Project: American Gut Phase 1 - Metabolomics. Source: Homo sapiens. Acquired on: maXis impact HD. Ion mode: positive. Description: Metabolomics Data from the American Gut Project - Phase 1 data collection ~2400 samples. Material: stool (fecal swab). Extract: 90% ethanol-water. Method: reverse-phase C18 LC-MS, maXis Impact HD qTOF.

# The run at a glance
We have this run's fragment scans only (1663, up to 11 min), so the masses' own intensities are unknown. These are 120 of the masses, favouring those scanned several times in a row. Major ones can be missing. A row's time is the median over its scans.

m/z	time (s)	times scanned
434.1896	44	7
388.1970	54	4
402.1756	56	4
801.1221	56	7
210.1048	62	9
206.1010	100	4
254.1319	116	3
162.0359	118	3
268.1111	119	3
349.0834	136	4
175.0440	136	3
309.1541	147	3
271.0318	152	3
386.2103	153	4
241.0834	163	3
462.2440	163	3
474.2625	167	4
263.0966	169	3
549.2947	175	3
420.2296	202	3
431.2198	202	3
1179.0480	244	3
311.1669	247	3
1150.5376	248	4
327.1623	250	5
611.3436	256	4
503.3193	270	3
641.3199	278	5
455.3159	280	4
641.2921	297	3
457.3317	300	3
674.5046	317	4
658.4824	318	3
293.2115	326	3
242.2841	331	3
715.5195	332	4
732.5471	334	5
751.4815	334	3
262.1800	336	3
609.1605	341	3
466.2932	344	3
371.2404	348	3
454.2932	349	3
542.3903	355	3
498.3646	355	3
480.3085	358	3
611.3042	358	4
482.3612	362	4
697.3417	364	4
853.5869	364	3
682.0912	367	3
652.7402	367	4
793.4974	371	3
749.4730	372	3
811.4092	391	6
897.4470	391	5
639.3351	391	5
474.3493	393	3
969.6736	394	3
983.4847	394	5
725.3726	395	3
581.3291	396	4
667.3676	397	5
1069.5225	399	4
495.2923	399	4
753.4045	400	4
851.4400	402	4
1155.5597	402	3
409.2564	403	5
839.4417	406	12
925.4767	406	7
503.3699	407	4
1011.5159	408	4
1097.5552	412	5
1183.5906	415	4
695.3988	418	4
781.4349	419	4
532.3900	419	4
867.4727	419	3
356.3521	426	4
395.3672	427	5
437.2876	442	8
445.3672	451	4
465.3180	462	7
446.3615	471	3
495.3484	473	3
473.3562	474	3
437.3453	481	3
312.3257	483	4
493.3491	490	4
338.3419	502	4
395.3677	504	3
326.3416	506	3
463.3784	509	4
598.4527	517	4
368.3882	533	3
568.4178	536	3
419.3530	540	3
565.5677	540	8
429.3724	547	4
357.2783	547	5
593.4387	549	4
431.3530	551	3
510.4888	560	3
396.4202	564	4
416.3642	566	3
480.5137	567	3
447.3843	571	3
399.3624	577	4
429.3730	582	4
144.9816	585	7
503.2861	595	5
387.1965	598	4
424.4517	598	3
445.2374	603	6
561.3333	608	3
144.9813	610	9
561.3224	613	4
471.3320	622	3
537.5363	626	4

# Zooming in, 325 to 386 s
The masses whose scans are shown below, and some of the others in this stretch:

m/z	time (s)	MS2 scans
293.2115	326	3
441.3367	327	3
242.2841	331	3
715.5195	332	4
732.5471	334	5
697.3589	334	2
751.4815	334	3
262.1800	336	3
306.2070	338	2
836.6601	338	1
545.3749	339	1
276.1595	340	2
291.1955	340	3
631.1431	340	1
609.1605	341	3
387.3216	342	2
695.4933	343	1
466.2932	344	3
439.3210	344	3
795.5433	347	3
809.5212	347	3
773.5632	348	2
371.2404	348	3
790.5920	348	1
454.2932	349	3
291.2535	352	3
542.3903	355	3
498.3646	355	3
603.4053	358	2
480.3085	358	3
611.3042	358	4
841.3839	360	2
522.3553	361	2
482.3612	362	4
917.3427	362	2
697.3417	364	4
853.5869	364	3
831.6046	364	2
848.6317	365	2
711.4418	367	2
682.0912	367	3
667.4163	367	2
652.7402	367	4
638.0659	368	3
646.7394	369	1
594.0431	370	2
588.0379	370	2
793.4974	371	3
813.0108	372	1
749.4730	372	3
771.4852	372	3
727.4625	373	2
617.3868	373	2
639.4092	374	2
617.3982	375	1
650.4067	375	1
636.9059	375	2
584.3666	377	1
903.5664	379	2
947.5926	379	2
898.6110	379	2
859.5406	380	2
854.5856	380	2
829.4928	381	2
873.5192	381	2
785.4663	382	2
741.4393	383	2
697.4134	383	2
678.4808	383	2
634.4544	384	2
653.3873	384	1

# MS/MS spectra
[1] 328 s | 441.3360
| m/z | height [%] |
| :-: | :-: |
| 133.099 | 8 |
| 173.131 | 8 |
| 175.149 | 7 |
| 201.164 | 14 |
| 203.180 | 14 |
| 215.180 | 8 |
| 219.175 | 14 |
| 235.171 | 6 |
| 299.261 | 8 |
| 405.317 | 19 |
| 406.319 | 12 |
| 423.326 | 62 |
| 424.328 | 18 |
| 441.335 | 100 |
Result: Ion formula C29H45O3+; adduct and structure open. Estimated probability 0.95.
Peak assignments:
- 173.131: C13H17+
- 201.164: C15H21+
- 215.180: C16H23+
- 219.175: C15H23O+
- 405.317: C29H41O+
- 423.326: C29H43O2+
- 441.335: C29H45O3+ precursor

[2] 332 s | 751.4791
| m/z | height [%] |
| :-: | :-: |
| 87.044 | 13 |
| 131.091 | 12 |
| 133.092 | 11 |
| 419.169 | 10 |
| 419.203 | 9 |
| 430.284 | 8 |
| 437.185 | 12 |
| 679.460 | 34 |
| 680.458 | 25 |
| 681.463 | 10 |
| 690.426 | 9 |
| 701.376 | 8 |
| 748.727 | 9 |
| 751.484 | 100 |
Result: Low-mass fragments fit 87.044 C4H7O2+.

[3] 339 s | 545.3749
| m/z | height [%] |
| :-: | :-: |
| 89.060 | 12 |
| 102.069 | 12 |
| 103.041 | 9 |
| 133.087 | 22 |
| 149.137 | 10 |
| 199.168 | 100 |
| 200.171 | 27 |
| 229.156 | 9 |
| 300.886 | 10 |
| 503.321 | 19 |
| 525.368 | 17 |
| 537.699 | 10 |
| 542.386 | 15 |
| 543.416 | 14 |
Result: Mass differences fit HF to 525.368. Low-mass fragments fit 89.060 C4H9O2+.

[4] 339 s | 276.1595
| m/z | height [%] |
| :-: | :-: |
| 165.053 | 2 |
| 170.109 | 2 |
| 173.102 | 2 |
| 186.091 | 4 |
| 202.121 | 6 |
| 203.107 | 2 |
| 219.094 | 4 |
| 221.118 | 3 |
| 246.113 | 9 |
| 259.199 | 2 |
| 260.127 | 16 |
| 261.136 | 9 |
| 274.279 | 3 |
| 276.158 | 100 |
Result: Ion formula C16H22NO3+; adduct and structure open. Estimated probability 0.94.
Peak assignments:
- 170.109: C13H14+•
- 186.091: C12H12NO+
- 203.107: C13H15O2+
- 221.118: C13H17O3+
- 246.113: C14H16NO3+
- 260.127: C15H18NO3+
- 261.136: C15H19NO3+•
- 276.158: C16H22NO3+ precursor

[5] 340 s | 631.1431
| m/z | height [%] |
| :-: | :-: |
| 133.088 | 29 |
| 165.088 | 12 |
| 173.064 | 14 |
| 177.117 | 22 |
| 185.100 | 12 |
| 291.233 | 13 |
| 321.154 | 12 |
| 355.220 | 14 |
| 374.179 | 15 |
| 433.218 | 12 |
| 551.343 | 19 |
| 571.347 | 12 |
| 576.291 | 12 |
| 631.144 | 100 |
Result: Ion formula C31H28NaO13+; adduct and structure open. Another ion of the same compound would help confirm this. Some main peaks are unassigned, so the spectrum may be mixed.

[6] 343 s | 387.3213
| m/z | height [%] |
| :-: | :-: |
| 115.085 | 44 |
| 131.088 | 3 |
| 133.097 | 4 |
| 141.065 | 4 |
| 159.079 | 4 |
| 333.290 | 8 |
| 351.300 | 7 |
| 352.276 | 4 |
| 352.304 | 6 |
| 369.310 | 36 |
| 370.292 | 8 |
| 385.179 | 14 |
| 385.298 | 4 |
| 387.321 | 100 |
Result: C21H43N2O4+; most likely C21H42N2O4 as [M+H]+. No structure assigned.

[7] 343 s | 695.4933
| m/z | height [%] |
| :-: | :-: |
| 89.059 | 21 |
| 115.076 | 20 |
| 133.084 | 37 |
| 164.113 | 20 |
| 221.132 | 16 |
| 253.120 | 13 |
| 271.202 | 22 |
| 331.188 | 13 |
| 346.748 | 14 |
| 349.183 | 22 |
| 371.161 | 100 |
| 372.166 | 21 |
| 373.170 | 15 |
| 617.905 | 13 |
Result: Low-mass fragments fit 115.076 C6H11O2+, 89.059 C4H9O2+. Commonly read as 89.059 (polyethylene glycol unit), though other structures fit.

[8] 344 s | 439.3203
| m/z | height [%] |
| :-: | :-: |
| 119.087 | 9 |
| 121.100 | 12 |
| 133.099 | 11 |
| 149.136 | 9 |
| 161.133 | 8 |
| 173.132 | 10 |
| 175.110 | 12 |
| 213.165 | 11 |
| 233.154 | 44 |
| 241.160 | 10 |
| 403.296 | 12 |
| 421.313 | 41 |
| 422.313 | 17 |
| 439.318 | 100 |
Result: Ion formula C29H43O3+; adduct and structure open.

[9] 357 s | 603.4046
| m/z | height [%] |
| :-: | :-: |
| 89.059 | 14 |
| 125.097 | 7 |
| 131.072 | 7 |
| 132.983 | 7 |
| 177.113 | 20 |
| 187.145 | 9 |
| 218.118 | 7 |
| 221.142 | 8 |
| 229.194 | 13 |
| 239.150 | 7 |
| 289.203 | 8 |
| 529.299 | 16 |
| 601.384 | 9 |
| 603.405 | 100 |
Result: Low-mass fragments fit 125.097 C8H13O+, 89.059 C4H9O2+. Commonly read as 89.059 (polyethylene glycol unit), though other structures fit.

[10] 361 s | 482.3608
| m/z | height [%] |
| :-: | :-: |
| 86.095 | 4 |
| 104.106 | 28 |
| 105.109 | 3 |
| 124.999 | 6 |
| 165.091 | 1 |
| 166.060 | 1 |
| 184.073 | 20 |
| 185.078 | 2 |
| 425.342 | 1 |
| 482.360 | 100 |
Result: Lipid LPC O-16:0 (C24H52NO6P, [M+H]+); chains and positions are not fixed. Estimated probability 0.91.
Peak assignments:
- 104.106: C5H14NO+
- 124.999: C2H6O4P+
- 184.073: C5H15NO4P+
- 482.360: C24H53NO6P+ precursor

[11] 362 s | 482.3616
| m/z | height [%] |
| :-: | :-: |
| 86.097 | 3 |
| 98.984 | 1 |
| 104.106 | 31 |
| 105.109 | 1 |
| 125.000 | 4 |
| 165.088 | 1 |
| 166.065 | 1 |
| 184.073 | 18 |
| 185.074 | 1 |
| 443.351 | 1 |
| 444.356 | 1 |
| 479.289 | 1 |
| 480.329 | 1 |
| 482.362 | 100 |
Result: Lipid LPC O-16:0 (C24H52NO6P, [M+H]+); chains and positions are not fixed. Estimated probability 0.91.
Peak assignments:
- 86.097: C5H12N+
- 104.106: C5H14NO+
- 125.000: C2H6O4P+
- 184.073: C5H15NO4P+
- 482.362: C24H53NO6P+ precursor

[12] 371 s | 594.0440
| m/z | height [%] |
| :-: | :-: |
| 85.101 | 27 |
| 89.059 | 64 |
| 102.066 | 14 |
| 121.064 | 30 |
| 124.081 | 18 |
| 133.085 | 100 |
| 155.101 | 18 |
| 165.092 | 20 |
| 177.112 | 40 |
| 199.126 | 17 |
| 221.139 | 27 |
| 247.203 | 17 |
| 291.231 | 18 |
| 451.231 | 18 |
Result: Low-mass fragments fit 165.092 C10H13O2+, 89.059 C4H9O2+, 85.101 C6H13+. Commonly read as 89.059 (polyethylene glycol unit), though other structures fit.

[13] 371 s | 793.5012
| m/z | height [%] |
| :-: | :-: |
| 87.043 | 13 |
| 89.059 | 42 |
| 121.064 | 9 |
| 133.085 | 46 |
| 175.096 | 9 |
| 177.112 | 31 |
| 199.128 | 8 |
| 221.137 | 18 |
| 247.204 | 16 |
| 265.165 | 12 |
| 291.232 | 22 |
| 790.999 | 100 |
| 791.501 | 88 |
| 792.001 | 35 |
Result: Low-mass fragments fit 89.059 C4H9O2+, 87.043 C4H7O2+. Commonly read as 89.059 (polyethylene glycol unit), though other structures fit.

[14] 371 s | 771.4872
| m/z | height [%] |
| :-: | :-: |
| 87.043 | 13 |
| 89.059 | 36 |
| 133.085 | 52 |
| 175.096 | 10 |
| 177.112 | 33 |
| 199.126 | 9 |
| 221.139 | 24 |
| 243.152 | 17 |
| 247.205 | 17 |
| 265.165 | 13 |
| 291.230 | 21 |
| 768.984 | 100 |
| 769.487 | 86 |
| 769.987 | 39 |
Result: Ion formula probably C39H72NaO13+. This scan alone may not settle the call.

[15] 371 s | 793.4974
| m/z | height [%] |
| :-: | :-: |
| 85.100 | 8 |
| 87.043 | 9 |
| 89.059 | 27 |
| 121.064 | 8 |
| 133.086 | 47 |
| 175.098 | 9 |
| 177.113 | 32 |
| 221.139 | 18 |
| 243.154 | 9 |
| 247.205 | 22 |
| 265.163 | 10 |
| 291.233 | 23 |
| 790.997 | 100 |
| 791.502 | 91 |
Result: Low-mass fragments fit 89.059 C4H9O2+, 85.100 C6H13+. Commonly read as 89.059 (polyethylene glycol unit), though other structures fit.

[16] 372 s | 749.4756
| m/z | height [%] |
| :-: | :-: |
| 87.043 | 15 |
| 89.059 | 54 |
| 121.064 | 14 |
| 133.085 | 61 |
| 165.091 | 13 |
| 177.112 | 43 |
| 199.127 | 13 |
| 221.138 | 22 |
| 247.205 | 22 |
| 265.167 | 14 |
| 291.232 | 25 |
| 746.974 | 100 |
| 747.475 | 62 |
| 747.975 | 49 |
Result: Low-mass fragments fit 165.091 C10H13O2+, 89.059 C4H9O2+, 87.043 C4H7O2+. Commonly read as 89.059 (polyethylene glycol unit), though other structures fit.

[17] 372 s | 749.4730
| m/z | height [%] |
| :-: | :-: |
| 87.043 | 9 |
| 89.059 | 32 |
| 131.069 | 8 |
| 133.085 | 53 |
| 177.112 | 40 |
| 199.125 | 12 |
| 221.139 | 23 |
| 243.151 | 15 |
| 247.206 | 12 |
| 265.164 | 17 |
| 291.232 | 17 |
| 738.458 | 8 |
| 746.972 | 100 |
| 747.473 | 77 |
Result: Low-mass fragments fit 89.059 C4H9O2+. Commonly read as 89.059 (polyethylene glycol unit), though other structures fit.

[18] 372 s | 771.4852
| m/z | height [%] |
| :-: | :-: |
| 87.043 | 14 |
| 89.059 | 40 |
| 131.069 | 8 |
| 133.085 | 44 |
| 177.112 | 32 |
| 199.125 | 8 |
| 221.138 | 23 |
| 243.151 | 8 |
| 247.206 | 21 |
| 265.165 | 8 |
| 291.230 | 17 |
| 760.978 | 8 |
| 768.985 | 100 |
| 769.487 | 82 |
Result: Ion formula probably C39H72NaO13+. This scan alone may not settle the call. Estimated probability 0.69.
Candidates for C39H72O13 [M+Na]+, with the chance of each:
- 30% CCCCCCCCCc1ccc(OCCOCCOCCOCCOCCOCCOCCOCCOCCOCCOCCOCCO)cc1
- 5% CCCCCCC(C)(C)c1ccc(OCCOCCOCCOCCOCCOCCOCCOCCOCCOCCOCCOCCO)cc1
- 65% other
Peak assignments:
- 87.043: C4H7O2+
- 89.059: C4H9O2+
- 131.069: C6H11O3+
- 221.138: C10H21O5+
- 247.206: C17H27O+
- 265.165: C12H25O6+

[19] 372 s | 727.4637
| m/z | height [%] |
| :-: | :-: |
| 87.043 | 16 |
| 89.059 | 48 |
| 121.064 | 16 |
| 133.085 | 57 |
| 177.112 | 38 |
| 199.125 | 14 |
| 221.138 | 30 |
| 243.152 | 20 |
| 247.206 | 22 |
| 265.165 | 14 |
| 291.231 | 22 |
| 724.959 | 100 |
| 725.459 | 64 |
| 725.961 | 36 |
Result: Low-mass fragments fit 89.059 C4H9O2+, 87.043 C4H7O2+. Commonly read as 89.059 (polyethylene glycol unit), though other structures fit.

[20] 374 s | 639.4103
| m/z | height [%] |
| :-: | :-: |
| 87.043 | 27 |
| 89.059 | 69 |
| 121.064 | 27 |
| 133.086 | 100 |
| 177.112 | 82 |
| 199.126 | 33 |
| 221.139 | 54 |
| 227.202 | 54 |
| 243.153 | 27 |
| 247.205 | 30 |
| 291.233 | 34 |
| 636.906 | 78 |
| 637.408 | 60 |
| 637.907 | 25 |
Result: [M+Na]+ of C33H60O10; best candidate, uncertain: Nonoxynol-9, CCCCCCCCCc1ccc(OCCOCCOCCOCCOCCOCCOCCOCCOCCO)cc1. Estimated probability 0.65.
Candidates for C33H60O10 [M+Na]+, with the chance of each:
- 65% Nonoxynol-9, CCCCCCCCCc1ccc(OCCOCCOCCOCCOCCOCCOCCOCCOCCO)cc1
- 35% other
Peak assignments:
- 89.059: C4H9O2+
- 121.064: C8H9O+
- 221.139: C10H21O5+
- 227.202: C14H27O2+
- 247.205: C17H27O+
- 291.233: C19H31O2+

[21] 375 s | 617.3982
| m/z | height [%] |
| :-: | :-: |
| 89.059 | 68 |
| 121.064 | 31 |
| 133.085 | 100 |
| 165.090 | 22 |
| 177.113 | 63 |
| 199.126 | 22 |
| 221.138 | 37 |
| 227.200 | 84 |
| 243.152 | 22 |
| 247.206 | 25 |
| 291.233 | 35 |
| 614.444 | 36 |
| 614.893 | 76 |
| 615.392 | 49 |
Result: Low-mass fragments fit 89.059 C4H9O2+. Commonly read as 89.059 (polyethylene glycol unit), though other structures fit.

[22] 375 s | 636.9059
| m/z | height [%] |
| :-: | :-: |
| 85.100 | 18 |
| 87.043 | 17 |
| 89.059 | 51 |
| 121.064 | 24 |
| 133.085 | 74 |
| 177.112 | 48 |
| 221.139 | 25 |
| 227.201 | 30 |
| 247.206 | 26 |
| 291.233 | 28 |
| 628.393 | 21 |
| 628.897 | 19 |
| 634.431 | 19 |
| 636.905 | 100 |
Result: Low-mass fragments fit 89.059 C4H9O2+, 87.043 C4H7O2+. Commonly read as 89.059 (polyethylene glycol unit), though other structures fit.

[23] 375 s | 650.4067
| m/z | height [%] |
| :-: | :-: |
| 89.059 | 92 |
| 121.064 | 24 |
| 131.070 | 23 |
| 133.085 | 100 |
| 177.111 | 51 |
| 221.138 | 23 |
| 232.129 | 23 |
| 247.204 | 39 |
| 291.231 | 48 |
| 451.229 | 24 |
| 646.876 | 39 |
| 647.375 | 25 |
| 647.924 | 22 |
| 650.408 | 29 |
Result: Ion formula probably C30H61NNaO12+. Another ion of the same compound would help confirm this. Estimated probability 0.88.
Peak assignments:
- 89.059: C4H9O2+
- 121.064: C8H9O+
- 131.070: C6H11O3+
- 221.138: C10H21O5+
- 291.231: C19H31O2+
- 650.408: C30H61NNaO12+ precursor

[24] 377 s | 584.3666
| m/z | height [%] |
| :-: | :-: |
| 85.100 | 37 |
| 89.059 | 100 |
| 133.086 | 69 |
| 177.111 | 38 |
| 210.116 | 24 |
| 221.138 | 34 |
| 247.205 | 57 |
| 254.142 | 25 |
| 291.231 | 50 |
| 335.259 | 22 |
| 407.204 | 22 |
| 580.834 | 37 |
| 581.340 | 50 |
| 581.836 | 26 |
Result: Low-mass fragments fit 89.059 C4H9O2+, 85.100 C6H13+. Commonly read as 89.059 (polyethylene glycol unit), though other structures fit.

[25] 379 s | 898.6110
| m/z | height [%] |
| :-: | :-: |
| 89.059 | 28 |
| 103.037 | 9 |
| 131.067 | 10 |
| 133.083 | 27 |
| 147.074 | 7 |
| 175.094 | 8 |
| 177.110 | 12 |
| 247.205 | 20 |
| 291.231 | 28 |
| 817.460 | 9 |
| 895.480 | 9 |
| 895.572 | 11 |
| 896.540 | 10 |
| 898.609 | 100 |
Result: Ion formula probably C45H88NO16+. This scan alone may not settle the call.

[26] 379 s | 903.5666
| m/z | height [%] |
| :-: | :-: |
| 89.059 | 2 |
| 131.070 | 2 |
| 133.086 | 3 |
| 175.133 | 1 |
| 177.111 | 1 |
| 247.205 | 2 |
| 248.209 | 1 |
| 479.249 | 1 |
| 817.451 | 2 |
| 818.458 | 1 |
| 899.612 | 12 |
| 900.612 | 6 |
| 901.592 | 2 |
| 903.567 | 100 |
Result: Ion formula probably C45H84NaO16+. Another ion of the same compound would help confirm this.

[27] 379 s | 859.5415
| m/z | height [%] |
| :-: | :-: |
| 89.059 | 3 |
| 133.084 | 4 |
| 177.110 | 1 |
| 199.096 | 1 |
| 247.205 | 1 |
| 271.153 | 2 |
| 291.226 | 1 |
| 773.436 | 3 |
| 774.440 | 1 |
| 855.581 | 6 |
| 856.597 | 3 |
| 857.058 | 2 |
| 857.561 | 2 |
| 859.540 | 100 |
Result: Ion formula probably C43H80NaO15+. This scan alone may not settle the call.

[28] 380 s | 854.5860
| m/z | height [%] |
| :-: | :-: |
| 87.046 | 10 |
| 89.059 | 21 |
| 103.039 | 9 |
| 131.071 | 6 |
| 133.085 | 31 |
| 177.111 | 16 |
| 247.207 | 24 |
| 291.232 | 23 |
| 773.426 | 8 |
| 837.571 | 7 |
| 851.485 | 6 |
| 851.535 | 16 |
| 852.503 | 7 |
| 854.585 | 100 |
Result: [M+NH4]+ of C43H80O15; best candidate, uncertain: CCCCCCCCCc1ccc(OCCOCCOCCOCCOCCOCCOCCOCCOCCOCCOCCOCCOCCOCCO)cc1. This scan alone may not settle the call. Estimated probability 0.62.
Candidates for C43H80O15 [M+NH4]+, with the chance of each:
- 62% CCCCCCCCCc1ccc(OCCOCCOCCOCCOCCOCCOCCOCCOCCOCCOCCOCCOCCOCCO)cc1
- 38% other
Peak assignments:
- 89.059: C4H9O2+
- 103.039: C4H7O3+
- 291.232: C19H31O2+
- 854.585: C43H84NO15+ precursor

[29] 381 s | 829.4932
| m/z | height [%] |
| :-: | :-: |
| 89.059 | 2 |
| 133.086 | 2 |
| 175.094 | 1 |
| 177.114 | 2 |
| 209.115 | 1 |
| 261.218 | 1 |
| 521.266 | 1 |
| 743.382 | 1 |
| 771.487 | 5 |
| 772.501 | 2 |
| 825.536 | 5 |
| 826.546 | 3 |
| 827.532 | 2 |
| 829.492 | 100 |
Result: Low-mass fragments fit 89.059 C4H9O2+. Commonly read as 89.059 (polyethylene glycol unit), though other structures fit.

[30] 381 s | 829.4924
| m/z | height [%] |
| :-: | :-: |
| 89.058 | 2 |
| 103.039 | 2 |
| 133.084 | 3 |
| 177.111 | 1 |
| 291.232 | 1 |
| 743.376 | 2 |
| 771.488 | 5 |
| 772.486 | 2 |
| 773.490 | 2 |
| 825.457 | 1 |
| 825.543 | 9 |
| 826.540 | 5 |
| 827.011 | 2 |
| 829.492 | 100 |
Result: Low-mass fragments fit 103.039 C4H7O3+.

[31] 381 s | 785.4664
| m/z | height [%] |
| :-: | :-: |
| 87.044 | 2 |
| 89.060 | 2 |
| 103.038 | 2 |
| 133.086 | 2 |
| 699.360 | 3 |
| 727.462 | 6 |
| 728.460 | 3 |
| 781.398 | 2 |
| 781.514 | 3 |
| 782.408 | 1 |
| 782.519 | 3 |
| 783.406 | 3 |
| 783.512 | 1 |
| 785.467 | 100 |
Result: Low-mass fragments fit 103.038 C4H7O3+, 89.060 C4H9O2+, 87.044 C4H7O2+. Commonly read as 89.060 (polyethylene glycol unit), though other structures fit.

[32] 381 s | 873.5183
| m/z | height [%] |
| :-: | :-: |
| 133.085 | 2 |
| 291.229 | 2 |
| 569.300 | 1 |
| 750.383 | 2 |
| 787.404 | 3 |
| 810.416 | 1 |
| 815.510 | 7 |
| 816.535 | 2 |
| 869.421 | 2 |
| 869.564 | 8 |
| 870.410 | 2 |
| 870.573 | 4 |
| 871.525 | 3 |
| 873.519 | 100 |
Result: Unknown.

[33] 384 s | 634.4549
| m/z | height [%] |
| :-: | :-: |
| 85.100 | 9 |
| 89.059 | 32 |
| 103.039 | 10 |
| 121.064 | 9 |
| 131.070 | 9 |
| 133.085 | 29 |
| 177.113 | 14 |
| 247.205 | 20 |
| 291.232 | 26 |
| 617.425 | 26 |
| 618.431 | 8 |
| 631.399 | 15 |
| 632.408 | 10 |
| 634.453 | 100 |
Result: Nonoxynol-9, CCCCCCCCCc1ccc(OCCOCCOCCOCCOCCOCCOCCOCCOCCO)cc1 or a close isomer (C33H60O10, [M+NH4]+). Estimated probability 0.93.
Candidates for C33H60O10 [M+NH4]+, with the chance of each:
- 42% Nonoxynol-9, CCCCCCCCCc1ccc(OCCOCCOCCOCCOCCOCCOCCOCCOCCO)cc1
- 8% CCCCCCC(C)(C)c1ccc(OCCOCCOCCOCCOCCOCCOCCOCCOCCO)cc1
- 4% CCC(C)CC(C)(CC)c1ccc(OCCOCCOCCOCCOCCOCCOCCOCCOCCO)cc1
- 46% other
Peak assignments:
- 89.059: C4H9O2+
- 103.039: C4H7O3+
- 121.064: C8H9O+
- 131.070: C6H11O3+
- 247.205: C17H27O+
- 291.232: C19H31O2+
- 617.425: C33H61O10+
- 634.453: C33H64NO10+ precursor

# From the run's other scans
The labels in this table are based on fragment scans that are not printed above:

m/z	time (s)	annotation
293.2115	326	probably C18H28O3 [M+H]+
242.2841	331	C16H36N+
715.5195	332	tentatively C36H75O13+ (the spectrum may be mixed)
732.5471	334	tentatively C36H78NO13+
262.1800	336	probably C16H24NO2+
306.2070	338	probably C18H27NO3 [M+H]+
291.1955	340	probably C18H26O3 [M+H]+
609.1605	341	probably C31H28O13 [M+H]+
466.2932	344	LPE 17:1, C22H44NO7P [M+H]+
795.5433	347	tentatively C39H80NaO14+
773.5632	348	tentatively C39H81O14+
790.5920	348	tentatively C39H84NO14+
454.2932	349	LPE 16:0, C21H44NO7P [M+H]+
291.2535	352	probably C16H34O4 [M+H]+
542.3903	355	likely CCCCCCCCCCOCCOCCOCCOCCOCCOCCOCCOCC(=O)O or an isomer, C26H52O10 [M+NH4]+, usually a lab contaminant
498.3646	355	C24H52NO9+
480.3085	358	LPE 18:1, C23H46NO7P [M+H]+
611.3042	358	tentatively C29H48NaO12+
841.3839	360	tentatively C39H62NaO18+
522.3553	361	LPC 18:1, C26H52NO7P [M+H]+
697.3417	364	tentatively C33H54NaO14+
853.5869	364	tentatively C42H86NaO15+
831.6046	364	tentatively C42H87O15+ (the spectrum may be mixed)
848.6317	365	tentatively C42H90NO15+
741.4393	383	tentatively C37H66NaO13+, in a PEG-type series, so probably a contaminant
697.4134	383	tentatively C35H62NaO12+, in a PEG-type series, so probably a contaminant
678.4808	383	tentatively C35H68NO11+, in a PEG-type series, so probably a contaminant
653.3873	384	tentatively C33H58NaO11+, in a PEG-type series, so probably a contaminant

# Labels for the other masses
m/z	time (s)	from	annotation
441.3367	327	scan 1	C29H45O3+
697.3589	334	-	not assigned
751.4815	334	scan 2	not assigned
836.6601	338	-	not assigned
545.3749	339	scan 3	not assigned
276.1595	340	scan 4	C16H22NO3+
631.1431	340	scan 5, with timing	probably [M+Na]+ of the molecule that gives 609.1605 (C31H28O13)
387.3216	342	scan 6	probably C21H42N2O4 [M+H]+
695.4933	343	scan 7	not assigned
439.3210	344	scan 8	probably C29H43O3+
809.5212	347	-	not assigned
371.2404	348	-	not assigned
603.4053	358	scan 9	not assigned
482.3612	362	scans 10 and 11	LPC O-16:0, C24H52NO6P [M+H]+
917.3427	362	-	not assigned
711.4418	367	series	likely a PEG-type polymer or detergent, in a series 44.026 Da apart in neutral mass
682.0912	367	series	likely a PEG-type polymer or detergent, in a series 44.026 Da apart in neutral mass
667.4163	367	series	likely a PEG-type polymer or detergent, in a series 44.026 Da apart in neutral mass
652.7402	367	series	likely a PEG-type polymer or detergent, in a series 44.026 Da apart in neutral mass
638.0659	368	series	likely a PEG-type polymer or detergent, in a series 44.026 Da apart in neutral mass
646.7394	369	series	likely a PEG-type polymer or detergent, in a series 44.026 Da apart in neutral mass
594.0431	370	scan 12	not assigned
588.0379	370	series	likely a PEG-type polymer or detergent, in a series 44.026 Da apart in neutral mass
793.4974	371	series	likely a PEG-type polymer or detergent, in a series 44.026 Da apart in neutral mass
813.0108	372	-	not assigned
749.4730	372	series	likely a PEG-type polymer or detergent, in a series 44.026 Da apart in neutral mass
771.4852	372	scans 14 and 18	tentatively C39H72NaO13+, in a PEG-type series, so probably a contaminant
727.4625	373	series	likely a PEG-type polymer or detergent, in a series 44.026 Da apart in neutral mass
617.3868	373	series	likely a PEG-type polymer or detergent, in a series 44.026 Da apart in neutral mass
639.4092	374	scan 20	tentatively Nonoxynol-9, C33H60O10 [M+Na]+, usually a lab contaminant
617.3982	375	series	likely a PEG-type polymer or detergent, in a series 44.026 Da apart in neutral mass
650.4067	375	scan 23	tentatively C30H61NNaO12+, in a PEG-type series, so probably a contaminant
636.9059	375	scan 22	not assigned
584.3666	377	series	likely a PEG-type polymer or detergent, in a series 44.026 Da apart in neutral mass
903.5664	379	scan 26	tentatively C45H84NaO16+, in a PEG-type series, so probably a contaminant
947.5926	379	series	likely a PEG-type polymer or detergent, in a series 44.026 Da apart in neutral mass
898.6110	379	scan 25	tentatively C45H88NO16+, in a PEG-type series, so probably a contaminant
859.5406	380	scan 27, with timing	probably [M+Na]+ of the molecule that gives 854.5856 (C43H80O15), usually a lab contaminant
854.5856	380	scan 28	tentatively CCCCCCCCCc1ccc(OCCOCCOCCOCCOCCOCCOCCOCCOCCOCCOCCOCCOCCOCCO)cc1, C43H80O15 [M+NH4]+, usually a lab contaminant
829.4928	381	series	likely a PEG-type polymer or detergent, in a series 44.026 Da apart in neutral mass
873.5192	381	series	likely a PEG-type polymer or detergent, in a series 44.026 Da apart in neutral mass
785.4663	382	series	likely a PEG-type polymer or detergent, in a series 44.026 Da apart in neutral mass
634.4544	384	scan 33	Nonoxynol-9 or an isomer, C33H60O10 [M+NH4]+, usually a lab contaminant

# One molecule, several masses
- At 341 s, 2 masses probably come from one molecule, C31H28O13: 609.1605 [M+H]+ and 631.1431 [M+Na]+.
- At 380 s, 2 masses probably come from one molecule, tentatively CCCCCCCCCc1ccc(OCCOCCOCCOCCOCCOCCOCCOCCOCCOCCOCCOCCOCCOCCO)cc1 (C43H80O15), usually a lab contaminant: 854.5856 [M+NH4]+ and 859.5406 [M+Na]+.